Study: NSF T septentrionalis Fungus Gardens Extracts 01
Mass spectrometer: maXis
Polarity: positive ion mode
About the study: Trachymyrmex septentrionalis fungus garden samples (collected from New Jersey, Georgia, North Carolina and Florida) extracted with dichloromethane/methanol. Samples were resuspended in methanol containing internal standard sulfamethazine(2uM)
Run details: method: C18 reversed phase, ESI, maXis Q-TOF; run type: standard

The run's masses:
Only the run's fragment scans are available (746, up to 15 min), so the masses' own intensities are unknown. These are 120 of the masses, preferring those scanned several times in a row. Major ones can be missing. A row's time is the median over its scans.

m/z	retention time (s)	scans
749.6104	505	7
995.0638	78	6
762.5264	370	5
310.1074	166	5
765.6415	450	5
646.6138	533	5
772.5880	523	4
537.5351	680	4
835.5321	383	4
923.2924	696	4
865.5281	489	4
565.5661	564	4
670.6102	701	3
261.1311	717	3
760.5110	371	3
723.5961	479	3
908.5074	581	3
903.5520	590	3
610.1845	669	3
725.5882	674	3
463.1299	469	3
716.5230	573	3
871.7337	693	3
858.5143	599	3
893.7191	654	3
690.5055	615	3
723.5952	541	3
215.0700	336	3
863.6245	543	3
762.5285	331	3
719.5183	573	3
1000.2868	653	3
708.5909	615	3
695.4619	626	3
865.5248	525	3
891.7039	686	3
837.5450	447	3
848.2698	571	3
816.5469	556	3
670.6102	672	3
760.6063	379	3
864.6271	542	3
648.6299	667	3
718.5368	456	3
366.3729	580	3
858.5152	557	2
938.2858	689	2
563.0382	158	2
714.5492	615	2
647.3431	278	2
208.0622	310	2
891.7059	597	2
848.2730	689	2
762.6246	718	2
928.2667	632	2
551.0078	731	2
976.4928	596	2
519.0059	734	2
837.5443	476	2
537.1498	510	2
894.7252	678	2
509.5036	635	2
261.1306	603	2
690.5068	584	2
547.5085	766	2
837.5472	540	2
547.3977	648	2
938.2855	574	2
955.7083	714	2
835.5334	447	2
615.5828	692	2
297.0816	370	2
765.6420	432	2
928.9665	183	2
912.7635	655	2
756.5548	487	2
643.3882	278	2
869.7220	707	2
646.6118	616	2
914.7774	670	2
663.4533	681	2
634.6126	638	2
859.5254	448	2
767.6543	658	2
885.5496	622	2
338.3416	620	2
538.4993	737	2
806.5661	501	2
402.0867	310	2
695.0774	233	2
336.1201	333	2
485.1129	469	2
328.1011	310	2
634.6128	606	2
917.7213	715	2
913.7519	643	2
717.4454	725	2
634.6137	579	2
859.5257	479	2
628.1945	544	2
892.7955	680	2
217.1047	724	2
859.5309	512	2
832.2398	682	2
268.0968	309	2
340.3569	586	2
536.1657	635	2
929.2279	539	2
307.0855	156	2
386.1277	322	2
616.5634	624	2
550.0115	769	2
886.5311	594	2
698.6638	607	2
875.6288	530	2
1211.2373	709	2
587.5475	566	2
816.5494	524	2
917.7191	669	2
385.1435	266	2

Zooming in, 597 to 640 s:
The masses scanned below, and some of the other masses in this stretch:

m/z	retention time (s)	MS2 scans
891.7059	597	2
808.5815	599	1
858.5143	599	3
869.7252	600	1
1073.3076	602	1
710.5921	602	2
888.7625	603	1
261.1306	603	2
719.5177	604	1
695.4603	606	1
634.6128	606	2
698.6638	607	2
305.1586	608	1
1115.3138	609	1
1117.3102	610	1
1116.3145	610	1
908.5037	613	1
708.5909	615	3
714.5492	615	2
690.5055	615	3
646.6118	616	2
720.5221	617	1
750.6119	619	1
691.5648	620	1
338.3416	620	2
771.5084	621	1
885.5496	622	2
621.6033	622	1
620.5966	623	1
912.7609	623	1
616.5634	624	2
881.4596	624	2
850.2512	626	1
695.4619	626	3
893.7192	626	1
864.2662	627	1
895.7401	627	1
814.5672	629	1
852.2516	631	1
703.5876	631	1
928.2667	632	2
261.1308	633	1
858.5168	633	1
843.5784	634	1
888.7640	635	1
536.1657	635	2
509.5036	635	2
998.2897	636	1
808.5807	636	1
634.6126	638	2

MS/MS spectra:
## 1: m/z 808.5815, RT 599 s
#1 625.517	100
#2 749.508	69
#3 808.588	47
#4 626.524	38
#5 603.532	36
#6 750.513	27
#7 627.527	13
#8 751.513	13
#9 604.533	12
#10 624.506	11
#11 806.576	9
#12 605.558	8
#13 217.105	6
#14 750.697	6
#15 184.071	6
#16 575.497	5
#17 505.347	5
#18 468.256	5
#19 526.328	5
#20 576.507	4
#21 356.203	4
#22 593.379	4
Ion formula C44H84NNaO8P+; adduct and structure open. (p = 0.97). Likely class: Glycerophospholipids.
Annotated peaks:
- m/z 217.105 C8H18NaO5+
- m/z 624.506 C35H72NNaO4P+ loss of C9H12O4
- m/z 749.508 C41H75NaO8P+ loss of C3H9N
- m/z 808.588 C44H84NNaO8P+ precursor

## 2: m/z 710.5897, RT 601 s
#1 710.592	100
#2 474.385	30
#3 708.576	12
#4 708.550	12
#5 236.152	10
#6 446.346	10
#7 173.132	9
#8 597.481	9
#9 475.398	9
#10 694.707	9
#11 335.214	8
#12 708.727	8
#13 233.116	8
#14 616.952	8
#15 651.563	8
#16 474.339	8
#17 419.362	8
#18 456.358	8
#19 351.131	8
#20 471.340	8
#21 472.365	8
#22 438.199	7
Best ion formula, uncertain: C42H80NO7+. This scan alone may not settle the call.

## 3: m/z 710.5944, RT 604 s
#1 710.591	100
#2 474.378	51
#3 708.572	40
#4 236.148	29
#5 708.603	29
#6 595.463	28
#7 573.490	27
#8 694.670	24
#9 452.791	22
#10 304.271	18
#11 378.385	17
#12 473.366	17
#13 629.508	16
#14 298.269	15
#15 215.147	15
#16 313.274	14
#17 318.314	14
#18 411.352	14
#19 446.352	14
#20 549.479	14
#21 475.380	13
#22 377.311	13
Best ion formula, uncertain: C42H80NO7+. This scan alone may not settle the call.

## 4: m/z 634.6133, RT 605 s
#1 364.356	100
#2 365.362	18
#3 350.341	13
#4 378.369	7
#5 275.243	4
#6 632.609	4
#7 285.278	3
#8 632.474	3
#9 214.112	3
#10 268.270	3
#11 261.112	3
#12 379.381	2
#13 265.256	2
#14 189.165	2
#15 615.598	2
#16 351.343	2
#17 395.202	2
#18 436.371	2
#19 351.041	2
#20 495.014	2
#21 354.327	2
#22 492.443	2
Probably Cer 41:2;O2, C41H79NO3, as [M+H]+. (p = 0.73).
Annotated peaks:
- m/z 350.341 C23H44NO+
- m/z 364.356 C24H46NO+

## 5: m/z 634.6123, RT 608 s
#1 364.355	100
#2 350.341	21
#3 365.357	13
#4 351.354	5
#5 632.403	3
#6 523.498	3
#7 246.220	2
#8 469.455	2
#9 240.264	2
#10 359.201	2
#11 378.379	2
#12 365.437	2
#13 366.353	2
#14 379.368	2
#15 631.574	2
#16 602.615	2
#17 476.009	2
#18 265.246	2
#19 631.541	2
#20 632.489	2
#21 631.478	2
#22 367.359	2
Tentatively the lipid Cer 41:2;O2 (C41H79NO3, [M+H]+). This scan alone may not settle the call. (p = 0.69).
Annotated peaks:
- m/z 350.341 C23H44NO+
- m/z 364.355 C24H46NO+

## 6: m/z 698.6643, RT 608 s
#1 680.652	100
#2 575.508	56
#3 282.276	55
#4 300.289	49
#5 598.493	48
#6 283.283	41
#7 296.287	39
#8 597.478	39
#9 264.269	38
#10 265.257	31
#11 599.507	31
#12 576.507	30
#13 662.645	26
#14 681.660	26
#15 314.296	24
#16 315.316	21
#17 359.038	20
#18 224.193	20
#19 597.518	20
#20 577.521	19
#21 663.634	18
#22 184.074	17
Probably Cer 43:0;O4, C43H87NO5, as [M+H]+. Much of the strong signal is not assigned to this ion.

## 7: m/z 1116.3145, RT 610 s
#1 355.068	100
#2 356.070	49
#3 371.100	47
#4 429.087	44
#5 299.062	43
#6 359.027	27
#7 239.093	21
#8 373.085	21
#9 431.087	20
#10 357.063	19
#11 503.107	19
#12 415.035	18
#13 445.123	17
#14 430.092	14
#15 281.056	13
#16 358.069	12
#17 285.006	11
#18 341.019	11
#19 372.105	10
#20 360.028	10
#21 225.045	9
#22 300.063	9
Likely siloxane background ion. (p = 0.95)

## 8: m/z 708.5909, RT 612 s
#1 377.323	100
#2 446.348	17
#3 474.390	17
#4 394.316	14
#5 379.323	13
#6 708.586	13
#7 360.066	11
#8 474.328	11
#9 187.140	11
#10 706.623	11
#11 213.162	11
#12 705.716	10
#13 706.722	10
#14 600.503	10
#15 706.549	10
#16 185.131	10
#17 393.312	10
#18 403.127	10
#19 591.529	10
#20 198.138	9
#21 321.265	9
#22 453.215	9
Ion formula C46H78NO4+; adduct and structure open. This scan alone may not settle the call.

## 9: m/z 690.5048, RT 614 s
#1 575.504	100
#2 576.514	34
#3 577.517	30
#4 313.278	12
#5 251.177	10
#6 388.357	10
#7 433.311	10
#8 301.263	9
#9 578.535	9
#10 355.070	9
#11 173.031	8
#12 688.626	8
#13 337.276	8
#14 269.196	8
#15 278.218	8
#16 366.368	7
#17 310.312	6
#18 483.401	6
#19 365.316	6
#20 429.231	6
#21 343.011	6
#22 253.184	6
Ion formula C37H73NO8P+; adduct and structure open. (p = 0.91). Likely class: Glycerophospholipids.
Annotated peaks:
- m/z 251.177 C12H28O3P+
- m/z 310.312 C20H40NO+
- m/z 365.316 C20H46O3P+
- m/z 388.357 C26H46NO+

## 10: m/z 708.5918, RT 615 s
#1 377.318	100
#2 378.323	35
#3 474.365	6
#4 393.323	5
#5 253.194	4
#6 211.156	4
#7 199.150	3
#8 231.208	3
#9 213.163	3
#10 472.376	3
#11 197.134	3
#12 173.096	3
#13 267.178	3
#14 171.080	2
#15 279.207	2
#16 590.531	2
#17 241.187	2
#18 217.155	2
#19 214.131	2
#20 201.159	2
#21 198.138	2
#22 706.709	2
Best ion formula, uncertain: C46H78NO4+. This scan alone may not settle the call.

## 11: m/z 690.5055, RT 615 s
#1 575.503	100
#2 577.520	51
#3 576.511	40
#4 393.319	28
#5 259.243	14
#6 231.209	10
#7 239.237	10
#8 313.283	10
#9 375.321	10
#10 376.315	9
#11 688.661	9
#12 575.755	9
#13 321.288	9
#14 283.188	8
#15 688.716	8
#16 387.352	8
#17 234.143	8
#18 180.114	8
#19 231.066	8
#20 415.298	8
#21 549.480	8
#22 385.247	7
Best ion formula, uncertain: C37H73NO8P+. (p = 0.84). Likely class: Glycerophospholipids.
Annotated peaks:
- m/z 231.066 C13H11O4+
- m/z 239.237 C16H31O+
- m/z 415.298 C23H44O4P+
- m/z 576.511 C33H71NO4P+ loss of C4H2O4

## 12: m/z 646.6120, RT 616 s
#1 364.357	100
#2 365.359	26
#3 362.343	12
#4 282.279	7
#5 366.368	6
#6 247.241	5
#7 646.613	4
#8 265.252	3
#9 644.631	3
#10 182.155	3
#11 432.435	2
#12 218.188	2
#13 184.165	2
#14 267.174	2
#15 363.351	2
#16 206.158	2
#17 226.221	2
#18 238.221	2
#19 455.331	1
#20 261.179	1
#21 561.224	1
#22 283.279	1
Ranked ion formulas (unconfirmed): C42H80NO3+, score 0.60. Top candidate: [M+H]+ of C42H79NO3. Assuming C42H80NO3+: fragments: 364.357 C24H46NO+, 282.279 C18H36NO+, 247.241 C18H31+.

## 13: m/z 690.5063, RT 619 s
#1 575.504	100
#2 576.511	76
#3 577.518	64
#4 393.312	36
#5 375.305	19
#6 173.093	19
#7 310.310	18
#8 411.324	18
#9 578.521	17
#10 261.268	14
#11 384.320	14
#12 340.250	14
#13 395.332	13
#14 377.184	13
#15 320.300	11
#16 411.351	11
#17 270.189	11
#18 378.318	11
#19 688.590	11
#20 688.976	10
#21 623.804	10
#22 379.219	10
Best ion formula, uncertain: C37H73NO8P+. (p = 0.84). Likely class: Glycerophospholipids.
Annotated peaks:
- m/z 310.310 C20H40NO+
- m/z 375.305 C28H39+
- m/z 393.312 C21H46O4P+
- m/z 411.324 C21H48O5P+
- m/z 576.511 C33H71NO4P+ loss of C4H2O4

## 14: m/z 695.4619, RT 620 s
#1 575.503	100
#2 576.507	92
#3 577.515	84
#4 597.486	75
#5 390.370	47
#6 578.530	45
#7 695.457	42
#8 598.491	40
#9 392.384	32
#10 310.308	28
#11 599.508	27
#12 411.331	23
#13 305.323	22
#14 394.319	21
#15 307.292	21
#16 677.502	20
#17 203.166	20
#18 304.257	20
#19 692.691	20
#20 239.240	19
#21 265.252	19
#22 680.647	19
Probably PA 34:2, C37H69O8P, as [M+Na]+.

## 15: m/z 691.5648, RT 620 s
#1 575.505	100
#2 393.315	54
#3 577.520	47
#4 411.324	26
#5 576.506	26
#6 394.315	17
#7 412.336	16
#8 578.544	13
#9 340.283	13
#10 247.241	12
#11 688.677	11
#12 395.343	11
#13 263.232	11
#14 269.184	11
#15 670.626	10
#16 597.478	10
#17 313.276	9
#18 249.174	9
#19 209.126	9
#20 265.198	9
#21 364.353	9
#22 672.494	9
Best ion formula, uncertain: C46H75O4+. Another ion of the same compound would help confirm this. (p = 0.61).
Annotated peaks:
- m/z 247.241 C18H31+
- m/z 393.315 C28H41O+
- m/z 411.324 C28H43O2+
- m/z 575.505 C37H67O4+ loss of C9H8
- m/z 577.520 C37H69O4+ loss of C9H6
- m/z 578.544 C41H70O+•

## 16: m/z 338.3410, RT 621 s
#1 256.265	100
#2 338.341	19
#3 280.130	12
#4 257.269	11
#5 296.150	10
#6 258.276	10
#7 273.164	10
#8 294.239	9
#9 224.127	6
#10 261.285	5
Ion formula C22H44NO+; adduct and structure open. This scan alone may not settle the call.

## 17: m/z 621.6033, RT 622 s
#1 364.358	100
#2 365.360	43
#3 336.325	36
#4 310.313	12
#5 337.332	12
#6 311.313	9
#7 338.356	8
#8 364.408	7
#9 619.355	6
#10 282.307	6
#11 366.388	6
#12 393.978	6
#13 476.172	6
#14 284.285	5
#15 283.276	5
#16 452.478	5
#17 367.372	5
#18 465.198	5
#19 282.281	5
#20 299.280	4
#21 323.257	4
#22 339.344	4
Best ion formula, uncertain: C40H78NO3+. The selected precursor is its M+1 isotope peak. (p = 0.66)

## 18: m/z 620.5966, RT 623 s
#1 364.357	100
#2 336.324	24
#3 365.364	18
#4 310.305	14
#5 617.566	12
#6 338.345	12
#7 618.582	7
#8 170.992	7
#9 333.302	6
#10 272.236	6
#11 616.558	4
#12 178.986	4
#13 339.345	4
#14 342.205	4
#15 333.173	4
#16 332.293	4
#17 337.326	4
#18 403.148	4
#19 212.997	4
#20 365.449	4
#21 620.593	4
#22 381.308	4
Best ion formula, uncertain: C40H78NO3+. (p = 0.81).
Annotated peaks:
- m/z 272.236 C19H30N+
- m/z 332.293 C22H38NO+
- m/z 336.324 C22H42NO+
- m/z 364.357 C24H46NO+
- m/z 620.593 C40H78NO3+ precursor

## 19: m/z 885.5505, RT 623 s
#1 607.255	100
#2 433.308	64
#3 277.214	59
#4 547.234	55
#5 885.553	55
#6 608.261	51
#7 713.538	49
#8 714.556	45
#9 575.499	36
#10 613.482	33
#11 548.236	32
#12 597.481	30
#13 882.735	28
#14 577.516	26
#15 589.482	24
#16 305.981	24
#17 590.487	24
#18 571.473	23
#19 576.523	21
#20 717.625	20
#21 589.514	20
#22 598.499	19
C55H73N4O6+; most likely C55H72N4O6 as [M+H]+. No structure assigned. (p = 0.74). Likely class: Tetrapyrroles and derivatives.
Possible structures for C55H72N4O6 [M+H]+ (probability):
- 29% Pheophytin-b, C=Cc1c(C)c2cc3nc(c4c5[nH]c(cc6nc(cc1[nH]2)C(C=O)=C6CC)c(C)c5C(=O)C4C(=O)OC)C(CCC(=O)OCC=C(C)CCCC(C)CCCC(C)CCCC(C)C)C3C
- 10% C=CC1=C(C)c2cc3[nH]c(c4c5nc(cc6[nH]c(cc1n2)c(C=O)c6CC)C(C)=C5C(=O)C4C(=O)OC)C(CCC(=O)OCC=C(C)CCCC(C)CCCC(C)CCCC(C)C)C3C
- 4% CCC1=C(C)c2cc3[nH]c(cc4nc(c5c6[nH]c(cc1n2)c(C)c6C(O)=C5C(=O)OC)C(CCC(=O)OCC=C(C)CCCC(C)CCCC(C)CCCC(C)C)=C4C)c(C)c3C(C)=O
- 4% C=Cc1c(C=O)c2cc3nc(c4c5[nH]c(cc6nc(cc1[nH]2)C(C)=C6CC)c(C)c5C(=O)C4C(=O)OC)C(CCC(=O)OCC=C(C)CCCC(C)CCCC(C)CCCC(C)C)C3C
- 4% CCC1=C(C)c2cc3[nH]c(cc4nc(c5c6[nH]c(cc1n2)c(C)c6C(=O)C=5C(=O)OC)C(CCC(=O)OCC=C(C)CCCC(C)CCCC(C)CCCC(C)C)=C4C)c(C)c3=C(C)O
- 49% none of these
Annotated peaks:
- m/z 277.214 C16H27N3O+•
- m/z 547.234 C33H31N4O4+
- m/z 598.499 C42H64NO+
- m/z 607.255 C35H35N4O6+
- m/z 608.261 C35H36N4O6+•
- m/z 714.556 C49H70N4+•
- m/z 885.553 C55H73N4O6+ precursor

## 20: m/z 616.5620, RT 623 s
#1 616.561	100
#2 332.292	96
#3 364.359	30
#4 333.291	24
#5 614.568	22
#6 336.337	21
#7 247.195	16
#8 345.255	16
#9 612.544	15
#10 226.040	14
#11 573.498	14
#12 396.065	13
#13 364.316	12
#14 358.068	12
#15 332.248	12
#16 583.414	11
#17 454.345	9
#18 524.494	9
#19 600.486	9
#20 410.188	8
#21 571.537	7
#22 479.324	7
Ion formula C38H75NNaO3+; adduct and structure open. Another ion of the same compound would help confirm this.

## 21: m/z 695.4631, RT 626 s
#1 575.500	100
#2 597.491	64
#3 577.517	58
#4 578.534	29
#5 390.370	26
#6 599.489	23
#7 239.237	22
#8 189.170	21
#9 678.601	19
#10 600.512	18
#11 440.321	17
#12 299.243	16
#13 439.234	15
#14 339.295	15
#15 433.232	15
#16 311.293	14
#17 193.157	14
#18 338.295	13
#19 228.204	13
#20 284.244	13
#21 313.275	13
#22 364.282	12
Best ion formula, uncertain: C37H69NaO8P+. This scan alone may not settle the call.

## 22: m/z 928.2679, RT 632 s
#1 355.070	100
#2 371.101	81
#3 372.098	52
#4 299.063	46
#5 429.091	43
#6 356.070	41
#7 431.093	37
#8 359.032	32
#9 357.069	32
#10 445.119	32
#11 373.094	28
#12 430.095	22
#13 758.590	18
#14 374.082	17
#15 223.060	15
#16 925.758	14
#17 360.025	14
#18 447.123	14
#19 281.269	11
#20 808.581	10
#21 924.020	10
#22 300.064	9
Likely siloxane background ion. This scan alone may not settle the call. (p = 0.93)

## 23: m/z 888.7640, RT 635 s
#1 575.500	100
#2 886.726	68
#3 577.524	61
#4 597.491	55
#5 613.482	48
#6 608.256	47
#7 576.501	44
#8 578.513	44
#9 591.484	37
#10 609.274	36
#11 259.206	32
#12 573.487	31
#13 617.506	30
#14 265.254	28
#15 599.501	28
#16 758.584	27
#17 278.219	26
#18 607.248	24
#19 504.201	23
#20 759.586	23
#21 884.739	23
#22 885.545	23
Best ion formula, uncertain: C55H102NO7+.

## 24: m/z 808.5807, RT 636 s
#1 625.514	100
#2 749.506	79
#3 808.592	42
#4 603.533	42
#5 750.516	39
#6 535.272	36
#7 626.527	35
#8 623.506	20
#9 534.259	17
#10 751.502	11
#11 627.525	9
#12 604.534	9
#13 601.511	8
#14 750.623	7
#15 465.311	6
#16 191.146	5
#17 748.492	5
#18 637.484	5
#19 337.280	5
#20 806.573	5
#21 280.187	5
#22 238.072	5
Probably PC 36:2, C44H84NO8P, as [M+Na]+. (p = 0.74).
Annotated peaks:
- m/z 280.187 C14H27NNaO3+
- m/z 637.484 C41H65O5+
- m/z 749.506 C41H75NaO8P+ loss of C3H9N
- m/z 750.516 C41H76NaO8P+•

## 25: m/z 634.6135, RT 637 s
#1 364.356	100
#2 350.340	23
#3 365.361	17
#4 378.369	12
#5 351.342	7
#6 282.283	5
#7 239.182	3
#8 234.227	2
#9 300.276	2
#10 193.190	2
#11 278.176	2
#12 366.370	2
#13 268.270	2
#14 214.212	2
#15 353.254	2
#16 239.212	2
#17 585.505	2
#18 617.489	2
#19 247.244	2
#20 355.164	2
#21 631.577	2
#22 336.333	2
Probably Cer 41:2;O2, C41H79NO3, as [M+H]+. (p = 0.73).
Annotated peaks:
- m/z 350.340 C23H44NO+
- m/z 364.356 C24H46NO+

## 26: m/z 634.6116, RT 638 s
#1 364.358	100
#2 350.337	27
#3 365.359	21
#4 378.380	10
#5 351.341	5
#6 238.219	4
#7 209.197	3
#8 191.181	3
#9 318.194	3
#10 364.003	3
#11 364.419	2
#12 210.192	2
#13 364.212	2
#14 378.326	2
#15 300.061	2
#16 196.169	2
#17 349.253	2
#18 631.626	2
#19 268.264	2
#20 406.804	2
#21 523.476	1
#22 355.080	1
Probably Cer 41:2;O2, C41H79NO3, as [M+H]+. This scan alone may not settle the call. (p = 0.71).
Annotated peaks:
- m/z 364.358 C24H46NO+

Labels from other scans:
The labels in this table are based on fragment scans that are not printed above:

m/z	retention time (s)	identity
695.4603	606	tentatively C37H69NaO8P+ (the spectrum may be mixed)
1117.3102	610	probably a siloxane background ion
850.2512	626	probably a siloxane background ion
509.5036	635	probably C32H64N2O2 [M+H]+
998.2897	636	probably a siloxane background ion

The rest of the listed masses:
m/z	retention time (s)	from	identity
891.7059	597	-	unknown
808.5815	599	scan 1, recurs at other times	C44H84NNaO8P+ (perhaps background, or a peak's tail)
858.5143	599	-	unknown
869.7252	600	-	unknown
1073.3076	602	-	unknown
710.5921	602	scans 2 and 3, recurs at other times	tentatively C42H80NO7+ (perhaps background, or a peak's tail)
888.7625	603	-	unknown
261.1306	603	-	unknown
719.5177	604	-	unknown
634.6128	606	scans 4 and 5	likely Cer 41:2;O2, C41H79NO3 [M+H]+
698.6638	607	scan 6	likely Cer 43:0;O4, C43H87NO5 [M+H]+ (the spectrum may be mixed)
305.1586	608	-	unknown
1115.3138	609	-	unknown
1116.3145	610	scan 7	probably a siloxane background ion
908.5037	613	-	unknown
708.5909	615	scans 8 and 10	probably C46H78NO4+
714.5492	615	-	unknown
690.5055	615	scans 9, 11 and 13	C37H73NO8P+
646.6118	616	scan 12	unknown
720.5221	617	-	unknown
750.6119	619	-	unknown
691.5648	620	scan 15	tentatively C46H75O4+
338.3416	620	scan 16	probably C22H44NO+
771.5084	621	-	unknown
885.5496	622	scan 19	probably C55H72N4O6 [M+H]+
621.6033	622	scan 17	perhaps an isotope peak of C40H78NO3+
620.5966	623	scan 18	tentatively C40H78NO3+
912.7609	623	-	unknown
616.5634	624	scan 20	probably C38H75NNaO3+
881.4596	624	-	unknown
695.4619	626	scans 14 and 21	likely PA 34:2, C37H69O8P [M+Na]+
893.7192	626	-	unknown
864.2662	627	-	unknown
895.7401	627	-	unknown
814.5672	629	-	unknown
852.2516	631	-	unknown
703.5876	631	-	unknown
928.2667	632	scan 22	probably a siloxane background ion
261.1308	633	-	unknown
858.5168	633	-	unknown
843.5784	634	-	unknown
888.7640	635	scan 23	tentatively C55H102NO7+
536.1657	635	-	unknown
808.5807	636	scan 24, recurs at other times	likely PC 36:2, C44H84NO8P [M+Na]+ (perhaps background, or a peak's tail)
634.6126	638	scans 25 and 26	likely Cer 41:2;O2, C41H79NO3 [M+H]+